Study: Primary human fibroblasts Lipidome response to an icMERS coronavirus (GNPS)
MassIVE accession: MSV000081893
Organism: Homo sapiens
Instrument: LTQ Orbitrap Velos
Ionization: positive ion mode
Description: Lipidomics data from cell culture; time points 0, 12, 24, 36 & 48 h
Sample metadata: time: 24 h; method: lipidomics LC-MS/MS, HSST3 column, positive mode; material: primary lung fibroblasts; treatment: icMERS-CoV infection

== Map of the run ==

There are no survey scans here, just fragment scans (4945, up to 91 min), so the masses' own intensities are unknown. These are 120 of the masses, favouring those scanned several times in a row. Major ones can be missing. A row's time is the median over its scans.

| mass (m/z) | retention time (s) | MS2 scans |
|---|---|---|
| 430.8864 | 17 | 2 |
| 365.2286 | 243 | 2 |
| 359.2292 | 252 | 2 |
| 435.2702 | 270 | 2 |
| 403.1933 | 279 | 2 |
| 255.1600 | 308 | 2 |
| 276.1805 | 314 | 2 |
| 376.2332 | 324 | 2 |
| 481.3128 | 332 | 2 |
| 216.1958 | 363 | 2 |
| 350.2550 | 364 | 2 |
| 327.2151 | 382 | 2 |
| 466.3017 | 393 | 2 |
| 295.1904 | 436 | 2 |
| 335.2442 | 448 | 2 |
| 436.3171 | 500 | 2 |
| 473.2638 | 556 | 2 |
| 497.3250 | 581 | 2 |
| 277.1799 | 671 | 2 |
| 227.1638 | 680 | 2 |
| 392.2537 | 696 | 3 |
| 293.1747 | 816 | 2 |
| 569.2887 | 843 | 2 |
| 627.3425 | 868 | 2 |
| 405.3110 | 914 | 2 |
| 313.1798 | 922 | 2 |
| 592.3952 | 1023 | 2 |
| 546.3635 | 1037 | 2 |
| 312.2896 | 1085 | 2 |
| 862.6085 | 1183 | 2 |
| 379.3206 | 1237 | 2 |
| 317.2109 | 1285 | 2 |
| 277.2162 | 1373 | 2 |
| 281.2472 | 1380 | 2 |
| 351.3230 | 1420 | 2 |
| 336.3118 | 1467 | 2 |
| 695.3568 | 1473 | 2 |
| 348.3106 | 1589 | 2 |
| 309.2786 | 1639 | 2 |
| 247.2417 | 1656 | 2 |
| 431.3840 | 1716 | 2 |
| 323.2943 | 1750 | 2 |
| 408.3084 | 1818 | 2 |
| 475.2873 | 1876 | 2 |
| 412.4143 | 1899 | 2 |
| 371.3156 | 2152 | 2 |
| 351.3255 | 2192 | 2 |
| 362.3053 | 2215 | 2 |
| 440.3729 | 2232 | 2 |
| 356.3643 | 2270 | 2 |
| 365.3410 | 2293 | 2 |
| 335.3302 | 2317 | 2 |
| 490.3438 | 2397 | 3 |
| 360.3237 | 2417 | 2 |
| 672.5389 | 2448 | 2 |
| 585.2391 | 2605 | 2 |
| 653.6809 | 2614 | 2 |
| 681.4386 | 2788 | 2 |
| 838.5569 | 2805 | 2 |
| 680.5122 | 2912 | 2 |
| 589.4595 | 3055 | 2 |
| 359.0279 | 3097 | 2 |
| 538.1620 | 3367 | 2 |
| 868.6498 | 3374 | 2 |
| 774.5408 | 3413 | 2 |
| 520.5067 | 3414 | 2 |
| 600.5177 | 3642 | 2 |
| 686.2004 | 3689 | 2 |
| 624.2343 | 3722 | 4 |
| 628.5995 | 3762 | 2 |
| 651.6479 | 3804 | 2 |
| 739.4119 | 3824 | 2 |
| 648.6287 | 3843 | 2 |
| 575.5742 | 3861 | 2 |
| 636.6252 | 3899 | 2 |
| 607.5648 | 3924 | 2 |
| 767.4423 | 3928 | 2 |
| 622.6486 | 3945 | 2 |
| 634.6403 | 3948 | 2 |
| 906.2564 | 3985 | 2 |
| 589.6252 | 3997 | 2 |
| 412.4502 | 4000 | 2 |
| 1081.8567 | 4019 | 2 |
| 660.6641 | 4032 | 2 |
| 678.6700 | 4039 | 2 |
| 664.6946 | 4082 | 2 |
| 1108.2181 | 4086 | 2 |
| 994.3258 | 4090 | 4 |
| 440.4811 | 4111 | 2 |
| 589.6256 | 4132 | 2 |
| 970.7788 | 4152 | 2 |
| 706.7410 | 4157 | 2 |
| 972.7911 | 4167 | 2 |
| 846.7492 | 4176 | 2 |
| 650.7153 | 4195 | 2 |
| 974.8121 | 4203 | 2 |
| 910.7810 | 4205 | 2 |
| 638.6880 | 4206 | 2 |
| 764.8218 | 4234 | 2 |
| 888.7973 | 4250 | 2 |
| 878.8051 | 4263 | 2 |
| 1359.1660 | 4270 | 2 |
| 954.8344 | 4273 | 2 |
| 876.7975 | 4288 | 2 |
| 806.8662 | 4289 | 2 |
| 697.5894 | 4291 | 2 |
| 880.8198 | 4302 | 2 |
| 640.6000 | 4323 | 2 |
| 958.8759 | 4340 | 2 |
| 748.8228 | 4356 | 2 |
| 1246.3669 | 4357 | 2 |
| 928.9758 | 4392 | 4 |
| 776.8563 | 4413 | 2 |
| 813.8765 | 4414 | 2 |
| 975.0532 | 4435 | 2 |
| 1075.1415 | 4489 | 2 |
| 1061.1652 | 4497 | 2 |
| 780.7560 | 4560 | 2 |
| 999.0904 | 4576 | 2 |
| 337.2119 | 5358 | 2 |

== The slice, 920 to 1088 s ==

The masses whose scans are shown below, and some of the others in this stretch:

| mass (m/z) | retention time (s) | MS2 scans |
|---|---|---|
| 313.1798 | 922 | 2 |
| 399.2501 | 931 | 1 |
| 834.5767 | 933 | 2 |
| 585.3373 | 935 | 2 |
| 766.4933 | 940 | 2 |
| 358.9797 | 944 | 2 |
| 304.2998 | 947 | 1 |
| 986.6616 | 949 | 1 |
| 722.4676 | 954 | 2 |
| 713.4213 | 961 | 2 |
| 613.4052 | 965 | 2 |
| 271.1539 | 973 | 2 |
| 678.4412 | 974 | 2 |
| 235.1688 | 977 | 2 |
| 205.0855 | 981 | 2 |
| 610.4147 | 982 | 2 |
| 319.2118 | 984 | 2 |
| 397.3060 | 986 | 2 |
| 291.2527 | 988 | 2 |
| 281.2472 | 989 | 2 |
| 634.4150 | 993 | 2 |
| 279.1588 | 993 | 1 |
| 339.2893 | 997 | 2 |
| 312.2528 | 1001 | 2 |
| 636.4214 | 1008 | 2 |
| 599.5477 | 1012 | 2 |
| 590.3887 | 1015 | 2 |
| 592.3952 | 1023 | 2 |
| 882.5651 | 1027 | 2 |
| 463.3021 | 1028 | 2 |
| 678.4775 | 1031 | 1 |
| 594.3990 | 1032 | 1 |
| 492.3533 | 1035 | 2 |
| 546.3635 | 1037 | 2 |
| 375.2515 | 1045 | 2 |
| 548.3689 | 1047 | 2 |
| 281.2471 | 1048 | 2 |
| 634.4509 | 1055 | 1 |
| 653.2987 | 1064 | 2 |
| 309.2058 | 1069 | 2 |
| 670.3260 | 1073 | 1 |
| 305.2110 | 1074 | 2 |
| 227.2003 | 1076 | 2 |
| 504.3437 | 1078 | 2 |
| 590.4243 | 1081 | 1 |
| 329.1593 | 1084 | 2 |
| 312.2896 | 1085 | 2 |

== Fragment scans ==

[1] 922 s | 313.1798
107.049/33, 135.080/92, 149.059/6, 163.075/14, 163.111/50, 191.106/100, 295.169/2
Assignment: Ion formula C20H25O3+; adduct and structure open.
Peaks: 107.049 C7H7O+; 135.080 C9H11O+ (loss of C11H14O2); 149.059 C9H9O2+ (loss of C11H16O); 163.075 C10H11O2+ (loss of C10H14O); 163.111 C11H15O+ (loss of C9H10O2); 191.106 C12H15O2+ (loss of C8H10O)

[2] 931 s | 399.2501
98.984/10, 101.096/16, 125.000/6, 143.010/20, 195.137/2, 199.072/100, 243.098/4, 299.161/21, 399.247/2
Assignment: Neutral formula C18H39O7P ([M+H]+); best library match Tri(butoxyethyl)phosphate, SMILES CCCCOCCOP(=O)(OCCOCCCC)OCCOCCCC. (Organic acids and derivatives / Organic phosphoric acids and derivatives).
Peaks: 98.984 H4O4P+; 101.096 C6H13O+; 125.000 C2H6O4P+; 143.010 C2H8O5P+; 199.072 C6H16O5P+; 243.098 C8H20O6P+ (loss of C10H20O); 299.161 C12H28O6P+ (loss of C6H12O); 399.247 C18H40O7P+ precursor

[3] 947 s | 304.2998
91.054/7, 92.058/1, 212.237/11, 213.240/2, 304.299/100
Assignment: Benzododecinium, CCCCCCCCCCCC[N+](C)(C)Cc1ccccc1 or a close isomer (C21H38N, [M]+). Class: Benzene and substituted derivatives.
Candidates for C21H38N [M]+, with the chance of each: Benzododecinium, CCCCCCCCCCCC[N+](C)(C)Cc1ccccc1 0.48; none of these 0.52
Peaks: 91.054 C7H7+; 212.237 C14H30N+ (loss of C7H8); 304.299 C21H38N+ precursor

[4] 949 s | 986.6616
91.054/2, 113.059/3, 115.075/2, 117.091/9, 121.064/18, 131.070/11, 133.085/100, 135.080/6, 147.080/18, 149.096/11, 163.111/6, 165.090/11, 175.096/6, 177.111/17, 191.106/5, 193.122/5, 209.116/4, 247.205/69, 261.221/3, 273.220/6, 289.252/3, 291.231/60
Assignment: [M+NH4]+ of C49H92O18; a weak lead is CCCCCCCCCc1ccc(OCCOCCOCCOCCOCCOCCOCCOCCOCCOCCOCCOCCOCCOCCOCCOCCOCCO)cc1 or something close to it.
Candidates for C49H92O18 [M+NH4]+, with the chance of each: CCCCCCCCCc1ccc(OCCOCCOCCOCCOCCOCCOCCOCCOCCOCCOCCOCCOCCOCCOCCOCCOCCO)cc1 0.36; none of these 0.64
Peaks: 117.091 C6H13O2+; 121.064 C8H9O+; 131.070 C6H11O3+; 133.085 C6H13O3+; 135.080 C9H11O+; 147.080 C10H11O+; 149.096 C10H13O+; 163.111 C11H15O+; 165.090 C10H13O2+; 175.096 C8H15O4+; 177.111 C8H17O4+; 191.106 C12H15O2+; 193.122 C12H17O2+; 209.116 C12H17O3+; 247.205 C17H27O+; 273.220 C19H29O+; 291.231 C19H31O2+

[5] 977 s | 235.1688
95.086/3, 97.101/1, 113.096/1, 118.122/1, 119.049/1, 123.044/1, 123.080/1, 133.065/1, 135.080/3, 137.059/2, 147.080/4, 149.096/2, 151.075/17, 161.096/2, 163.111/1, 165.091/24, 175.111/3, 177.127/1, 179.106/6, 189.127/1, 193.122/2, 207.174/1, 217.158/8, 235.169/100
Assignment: C15H23O2+; most likely C15H22O2 as [M+H]+. No structure assigned. Class: Organooxygen compounds.
Peaks: 95.086 C7H11+ (loss of C8H12O2); 97.101 C7H13+ (loss of C8H10O2); 123.044 C7H7O2+ (loss of C8H16); 133.065 C9H9O+ (loss of C6H14O); 135.080 C9H11O+ (loss of C6H12O); 137.059 C8H9O2+ (loss of C7H14); 147.080 C10H11O+ (loss of C5H12O); 149.096 C10H13O+ (loss of C5H10O); 151.075 C9H11O2+ (loss of C6H12); 161.096 C11H13O+ (loss of C4H10O); 165.091 C10H13O2+ (loss of C5H10); 175.111 C12H15O+ (loss of C3H8O); 177.127 C12H17O+ (loss of C3H6O); 179.106 C11H15O2+ (loss of C4H8); 189.127 C13H17O+ (loss of C2H6O); 193.122 C12H17O2+ (loss of C3H6); 217.158 C15H21O+ (loss of H2O); 235.169 C15H23O2+ precursor

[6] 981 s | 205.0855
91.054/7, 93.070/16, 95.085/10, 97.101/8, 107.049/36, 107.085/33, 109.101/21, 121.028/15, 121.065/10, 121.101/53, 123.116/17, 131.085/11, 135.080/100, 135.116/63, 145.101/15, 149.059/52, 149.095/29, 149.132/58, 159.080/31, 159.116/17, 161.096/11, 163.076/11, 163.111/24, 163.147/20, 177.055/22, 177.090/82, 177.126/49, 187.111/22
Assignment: Ion formula C12H13O3+; adduct and structure open.
Peaks: 91.054 C7H7+ (loss of C5H6O3); 93.070 C7H9+ (loss of C5H4O3); 107.049 C7H7O+ (loss of C5H6O2); 107.085 C8H11+ (loss of C4H2O3); 121.028 C7H5O2+ (loss of C5H8O); 121.065 C8H9O+ (loss of C4H4O2); 121.101 C9H13+ (loss of C3O3); 131.085 C10H11+ (loss of C2H2O3); 135.080 C9H11O+ (loss of C3H2O2); 149.059 C9H9O2+ (loss of C3H4O); 149.095 C10H13O+ (loss of C2O2); 159.080 C11H11O+ (loss of CH2O2); 161.096 C11H13O+ (loss of CO2); 163.076 C10H11O2+ (loss of C2H2O); 177.055 C10H9O3+ (loss of C2H4); 177.090 C11H13O2+ (loss of CO)

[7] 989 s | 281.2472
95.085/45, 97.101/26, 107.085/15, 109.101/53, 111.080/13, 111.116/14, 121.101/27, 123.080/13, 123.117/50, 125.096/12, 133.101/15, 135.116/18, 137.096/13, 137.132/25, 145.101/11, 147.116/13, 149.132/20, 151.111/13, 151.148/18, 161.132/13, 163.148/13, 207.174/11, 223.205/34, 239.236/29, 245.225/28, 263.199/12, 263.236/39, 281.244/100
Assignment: Tentative: FA 18:2 (C18H32O2, [M+H]+). Belongs to fatty acid.
Peaks: 95.085 C7H11+ (loss of C11H22O2); 97.101 C7H13+ (loss of C11H20O2); 107.085 C8H11+ (loss of C10H22O2); 109.101 C8H13+ (loss of C10H20O2); 111.080 C7H11O+ (loss of C11H22O); 111.116 C8H15+ (loss of C10H18O2); 121.101 C9H13+ (loss of C9H20O2); 123.117 C9H15+ (loss of C9H18O2); 125.096 C8H13O+ (loss of C10H20O); 133.101 C10H13+; 135.116 C10H15+ (loss of C8H18O2); 137.096 C9H13O+ (loss of C9H20O); 137.132 C10H17+ (loss of C8H16O2); 147.116 C11H15+; 149.132 C11H17+ (loss of C7H16O2); 151.111 C10H15O+ (loss of C8H18O); 151.148 C11H19+ (loss of C7H14O2); 163.148 C12H19+ (loss of C6H14O2); 207.174 C14H23O+ (loss of C4H10O); 245.225 C18H29+ (loss of 2 H2O); 263.236 C18H31O+ (loss of H2O); 281.244 C18H33O2+ precursor

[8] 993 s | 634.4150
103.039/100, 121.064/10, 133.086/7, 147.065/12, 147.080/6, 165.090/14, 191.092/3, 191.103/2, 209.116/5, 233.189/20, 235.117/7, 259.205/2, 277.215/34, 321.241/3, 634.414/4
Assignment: C32H60NO11+; most likely C32H56O11 as [M+NH4]+. No structure assigned.
Candidates for C32H56O11 [M+NH4]+, with the chance of each: CC(C)(C)CC(C)(C)c1ccc(OCCOCCOCCOCCOCCOCCOCCOCCOCC(=O)O)cc1 (in silico) 0.16; CCCCCCCCc1ccc(OCCOCCOCCOCCOCCOCCOCCOCCOCC(=O)O)cc1 0.07; CCCCCCCCc1ccccc1OCCOCCOCCOCCOCCOCCOCCOCCOCC(=O)O 0.04; none of these 0.73
Peaks: 103.039 C4H7O3+; 121.064 C8H9O+; 133.086 C6H13O3+; 147.065 C6H11O4+; 147.080 C10H11O+; 165.090 C10H13O2+; 209.116 C12H17O3+; 233.189 C16H25O+; 235.117 C10H19O6+; 277.215 C18H29O2+; 634.414 C32H60NO11+ precursor

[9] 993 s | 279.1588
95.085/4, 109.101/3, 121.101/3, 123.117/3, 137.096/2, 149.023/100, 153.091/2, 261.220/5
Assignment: Level 3: C16H22O4 | [M+H]+ | Dibutyl phthalate or isomer | CCCCOC(=O)c1ccccc1C(=O)OCCCC. Belongs to Benzene and substituted derivatives.
Peaks: 95.085 C7H11+ (loss of C9H12O4); 109.101 C8H13+ (loss of C8H10O4); 121.101 C9H13+ (loss of C7H10O4); 123.117 C9H15+ (loss of C7H8O4); 137.096 C9H13O+ (loss of C7H10O3); 149.023 C8H5O3+ (loss of C8H18O)

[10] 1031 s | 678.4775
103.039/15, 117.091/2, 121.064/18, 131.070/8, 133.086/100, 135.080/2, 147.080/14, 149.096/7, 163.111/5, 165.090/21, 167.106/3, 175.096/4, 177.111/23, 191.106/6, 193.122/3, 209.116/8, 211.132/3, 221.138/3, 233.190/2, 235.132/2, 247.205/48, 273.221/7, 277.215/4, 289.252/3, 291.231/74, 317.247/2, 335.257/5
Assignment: [M+NH4]+ of C35H64O11; a weak lead is CCCCCCCCCc1ccc(OCCOCCOCCOCCOCCOCCOCCOCCOCCOCCO)cc1 or something close to it. Class: Phenol ethers.
Candidates for C35H64O11 [M+NH4]+, with the chance of each: CCCCCCCCCc1ccc(OCCOCCOCCOCCOCCOCCOCCOCCOCCOCCO)cc1 0.18; CC(C)CC(C)CC(C)c1ccc(OCCOCCOCCOCCOCCOCCOCCOCCOCCOCCO)cc1 0.06; CCC(C)CCC(CC)c1ccc(OCCOCCOCCOCCOCCOCCOCCOCCOCCOCCO)cc1 0.06; CCCCCCC(C)(C)c1ccc(OCCOCCOCCOCCOCCOCCOCCOCCOCCOCCO)cc1 0.04; CC(C)CCCCCCc1ccc(OCCOCCOCCOCCOCCOCCOCCOCCOCCOCCO)cc1 0.03; none of these 0.63
Peaks: 103.039 C4H7O3+; 121.064 C8H9O+; 131.070 C6H11O3+; 133.086 C6H13O3+; 147.080 C10H11O+; 149.096 C10H13O+; 163.111 C11H15O+; 165.090 C10H13O2+; 175.096 C8H15O4+; 177.111 C8H17O4+; 191.106 C12H15O2+; 209.116 C12H17O3+; 247.205 C17H27O+; 273.221 C19H29O+; 291.231 C19H31O2+; 335.257 C21H35O3+

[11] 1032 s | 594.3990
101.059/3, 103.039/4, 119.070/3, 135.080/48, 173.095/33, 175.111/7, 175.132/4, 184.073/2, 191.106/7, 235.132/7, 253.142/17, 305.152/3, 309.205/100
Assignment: C33H56NO8+; most likely C33H52O8 as [M+NH4]+. No structure assigned. Class: Benzene and substituted derivatives.
Candidates for C33H52O8 [M+NH4]+, with the chance of each: CCCCOCCOCC(O)COc1ccc(C(C)(C)c2ccc(OCC(O)COCCOCCCC)cc2)cc1 (in silico) 0.21; none of these 0.79
Peaks: 135.080 C9H11O+; 173.095 C12H13O+; 175.111 C12H15O+; 191.106 C12H15O2+; 235.132 C14H19O3+; 253.142 C14H21O4+; 309.205 C18H29O4+

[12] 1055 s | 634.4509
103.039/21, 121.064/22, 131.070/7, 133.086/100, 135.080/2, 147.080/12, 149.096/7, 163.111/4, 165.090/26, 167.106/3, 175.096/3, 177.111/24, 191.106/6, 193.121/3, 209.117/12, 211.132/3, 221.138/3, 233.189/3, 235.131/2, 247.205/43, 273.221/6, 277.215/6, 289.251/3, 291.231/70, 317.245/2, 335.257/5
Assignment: Nonoxynol-9, CCCCCCCCCc1ccc(OCCOCCOCCOCCOCCOCCOCCOCCOCCO)cc1 or a close isomer (C33H60O10, [M+NH4]+). Class: Phenol ethers.
Candidates for C33H60O10 [M+NH4]+, with the chance of each: Nonoxynol-9, CCCCCCCCCc1ccc(OCCOCCOCCOCCOCCOCCOCCOCCOCCO)cc1 0.33; CCC(C)CC(C)(CC)c1ccc(OCCOCCOCCOCCOCCOCCOCCOCCOCCO)cc1 0.06; CCC(C)CCC(CC)c1ccc(OCCOCCOCCOCCOCCOCCOCCOCCOCCO)cc1 0.05; CCCCCCC(C)(C)c1ccc(OCCOCCOCCOCCOCCOCCOCCOCCOCCO)cc1 0.04; none of these 0.52
Peaks: 103.039 C4H7O3+; 121.064 C8H9O+; 131.070 C6H11O3+; 133.086 C6H13O3+; 147.080 C10H11O+; 149.096 C10H13O+; 163.111 C11H15O+; 165.090 C10H13O2+; 177.111 C8H17O4+; 191.106 C12H15O2+; 209.117 C12H17O3+; 247.205 C17H27O+; 273.221 C19H29O+; 277.215 C18H29O2+; 291.231 C19H31O2+; 335.257 C21H35O3+

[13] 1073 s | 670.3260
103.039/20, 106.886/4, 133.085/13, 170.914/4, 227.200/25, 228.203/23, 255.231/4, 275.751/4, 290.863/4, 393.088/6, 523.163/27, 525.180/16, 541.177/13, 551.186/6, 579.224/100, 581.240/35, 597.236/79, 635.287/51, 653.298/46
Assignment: Mass differences fit NH3 to 653.298, H2O + NH3 to 635.287. By mass alone: 103.039 C4H7O3+.

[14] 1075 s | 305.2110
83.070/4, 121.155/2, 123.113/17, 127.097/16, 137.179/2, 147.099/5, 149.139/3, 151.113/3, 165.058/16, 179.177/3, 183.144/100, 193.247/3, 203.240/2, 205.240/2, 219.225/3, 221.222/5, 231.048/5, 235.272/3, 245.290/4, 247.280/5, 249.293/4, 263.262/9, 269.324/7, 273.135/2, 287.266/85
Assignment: Ion formula C19H29O3+; adduct and structure open. This scan alone may not settle the call. Some main peaks are unassigned, so the spectrum may be mixed.

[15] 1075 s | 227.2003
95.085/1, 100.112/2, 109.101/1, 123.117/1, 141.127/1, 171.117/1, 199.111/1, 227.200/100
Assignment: Best ion formula, uncertain: C14H27O2+.
Peaks: 95.085 C7H11+ (loss of C7H16O2); 109.101 C8H13+ (loss of C6H14O2); 123.117 C9H15+ (loss of C5H12O2); 141.127 C9H17O+ (loss of C5H10O); 227.200 C14H27O2+ precursor

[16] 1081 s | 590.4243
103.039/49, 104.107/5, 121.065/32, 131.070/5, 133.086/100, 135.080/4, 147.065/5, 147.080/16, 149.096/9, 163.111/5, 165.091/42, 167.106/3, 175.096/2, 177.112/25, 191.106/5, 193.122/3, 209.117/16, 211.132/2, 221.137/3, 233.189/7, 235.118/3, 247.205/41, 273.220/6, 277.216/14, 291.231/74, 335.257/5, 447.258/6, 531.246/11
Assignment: [M+NH4]+ of C31H56O9; a weak lead is CCCCCCCCCc1ccc(OCCOCCOCCOCCOCCOCCOCCOCCO)cc1 or something close to it.
Candidates for C31H56O9 [M+NH4]+, with the chance of each: CCCCCCCCCc1ccc(OCCOCCOCCOCCOCCOCCOCCOCCO)cc1 0.13; CCCCCCC(C)(C)c1ccc(OCCOCCOCCOCCOCCOCCOCCOCCO)cc1 0.11; none of these 0.76
Peaks: 103.039 C4H7O3+; 121.065 C8H9O+; 131.070 C6H11O3+; 147.065 C6H11O4+; 147.080 C10H11O+; 149.096 C10H13O+; 163.111 C11H15O+; 165.091 C10H13O2+; 191.106 C12H15O2+; 209.117 C12H17O3+; 233.189 C16H25O+; 247.205 C17H27O+; 273.220 C19H29O+; 277.216 C18H29O2+; 291.231 C19H31O2+; 447.258 C22H39O9+ (loss of C9H21N)

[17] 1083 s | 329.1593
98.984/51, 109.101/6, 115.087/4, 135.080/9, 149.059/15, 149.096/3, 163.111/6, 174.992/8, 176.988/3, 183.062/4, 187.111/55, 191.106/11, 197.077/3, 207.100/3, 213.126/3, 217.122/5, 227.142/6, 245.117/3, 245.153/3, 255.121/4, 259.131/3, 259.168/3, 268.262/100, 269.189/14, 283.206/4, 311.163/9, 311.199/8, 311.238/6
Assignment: Best ion formula, uncertain: C16H25O7+. This spectrum alone may not be enough to confirm it.

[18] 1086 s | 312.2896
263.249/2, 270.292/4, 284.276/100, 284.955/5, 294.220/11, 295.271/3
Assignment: Best ion formula, uncertain: C19H38NO2+. Some main peaks are unassigned, so the spectrum may be mixed.

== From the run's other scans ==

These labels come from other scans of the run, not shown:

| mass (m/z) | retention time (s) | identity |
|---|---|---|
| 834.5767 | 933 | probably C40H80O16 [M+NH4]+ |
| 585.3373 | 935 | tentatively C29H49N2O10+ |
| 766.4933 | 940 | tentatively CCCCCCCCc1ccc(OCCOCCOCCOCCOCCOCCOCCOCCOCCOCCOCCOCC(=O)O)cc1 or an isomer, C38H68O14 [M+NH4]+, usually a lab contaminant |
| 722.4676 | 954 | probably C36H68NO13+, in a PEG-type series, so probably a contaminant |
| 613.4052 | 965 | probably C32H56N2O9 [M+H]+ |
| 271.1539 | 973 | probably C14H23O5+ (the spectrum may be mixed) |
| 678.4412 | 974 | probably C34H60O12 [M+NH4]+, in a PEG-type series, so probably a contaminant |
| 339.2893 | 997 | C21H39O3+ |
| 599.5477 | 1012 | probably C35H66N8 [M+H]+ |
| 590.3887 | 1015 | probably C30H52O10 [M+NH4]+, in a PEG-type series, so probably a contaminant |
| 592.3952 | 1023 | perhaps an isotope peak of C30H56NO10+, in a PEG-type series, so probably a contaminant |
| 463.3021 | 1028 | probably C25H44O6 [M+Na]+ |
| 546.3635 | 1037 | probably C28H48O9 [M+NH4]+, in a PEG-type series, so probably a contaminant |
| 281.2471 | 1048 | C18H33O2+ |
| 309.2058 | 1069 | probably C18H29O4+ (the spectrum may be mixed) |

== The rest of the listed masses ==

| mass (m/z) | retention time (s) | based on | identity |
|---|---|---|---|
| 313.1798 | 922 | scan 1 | C20H25O3+ |
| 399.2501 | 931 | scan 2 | putatively Tri(butoxyethyl)phosphate, C18H39O7P [M+H]+, usually a lab contaminant |
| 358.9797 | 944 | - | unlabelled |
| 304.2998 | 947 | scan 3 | Benzododecinium or an isomer, C21H38N [M]+, usually a lab contaminant |
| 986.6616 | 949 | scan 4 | tentatively CCCCCCCCCc1ccc(OCCOCCOCCOCCOCCOCCOCCOCCOCCOCCOCCOCCOCCOCCOCCOCCOCCO)cc1 or an isomer, C49H92O18 [M+NH4]+, usually a lab contaminant |
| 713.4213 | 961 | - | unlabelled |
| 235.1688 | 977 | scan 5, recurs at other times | probably C15H22O2 [M+H]+ (perhaps background, or a peak's tail) |
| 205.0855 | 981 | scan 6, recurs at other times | C12H13O3+ (perhaps background, or a peak's tail) |
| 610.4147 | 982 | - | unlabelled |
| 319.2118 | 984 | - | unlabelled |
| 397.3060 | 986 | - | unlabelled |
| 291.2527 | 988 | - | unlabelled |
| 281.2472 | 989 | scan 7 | tentatively FA 18:2 or an isomer, C18H32O2 [M+H]+ |
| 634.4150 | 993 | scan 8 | probably C32H56O11 [M+NH4]+, in a PEG-type series, so probably a contaminant |
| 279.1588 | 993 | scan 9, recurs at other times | tentatively Dibutyl phthalate or an isomer, C16H22O4 [M+H]+, usually a lab contaminant (perhaps background, or a peak's tail) |
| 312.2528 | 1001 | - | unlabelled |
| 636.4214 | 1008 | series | likely a PEG-type polymer or detergent, one of a series with steps of C2H4O |
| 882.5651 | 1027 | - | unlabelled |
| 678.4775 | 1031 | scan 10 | tentatively CCCCCCCCCc1ccc(OCCOCCOCCOCCOCCOCCOCCOCCOCCOCCO)cc1 or an isomer, C35H64O11 [M+NH4]+, usually a lab contaminant |
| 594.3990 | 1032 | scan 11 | probably C33H52O8 [M+NH4]+ |
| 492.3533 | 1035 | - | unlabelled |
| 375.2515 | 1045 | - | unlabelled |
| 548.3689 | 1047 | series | likely a PEG-type polymer or detergent, one of a series with steps of C2H4O |
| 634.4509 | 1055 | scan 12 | Nonoxynol-9 or an isomer, C33H60O10 [M+NH4]+, usually a lab contaminant |
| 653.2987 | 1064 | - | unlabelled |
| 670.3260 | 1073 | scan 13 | unlabelled |
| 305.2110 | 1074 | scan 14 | probably C19H29O3+ (the spectrum may be mixed) |
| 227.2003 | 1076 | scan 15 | tentatively C14H27O2+ |
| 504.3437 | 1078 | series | likely a PEG-type polymer or detergent, one of a series with steps of C2H4O |
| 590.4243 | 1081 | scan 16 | tentatively CCCCCCCCCc1ccc(OCCOCCOCCOCCOCCOCCOCCOCCO)cc1 or an isomer, C31H56O9 [M+NH4]+, usually a lab contaminant |
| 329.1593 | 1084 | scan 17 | tentatively C16H25O7+ |
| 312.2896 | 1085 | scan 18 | tentatively C19H38NO2+ (the spectrum may be mixed) |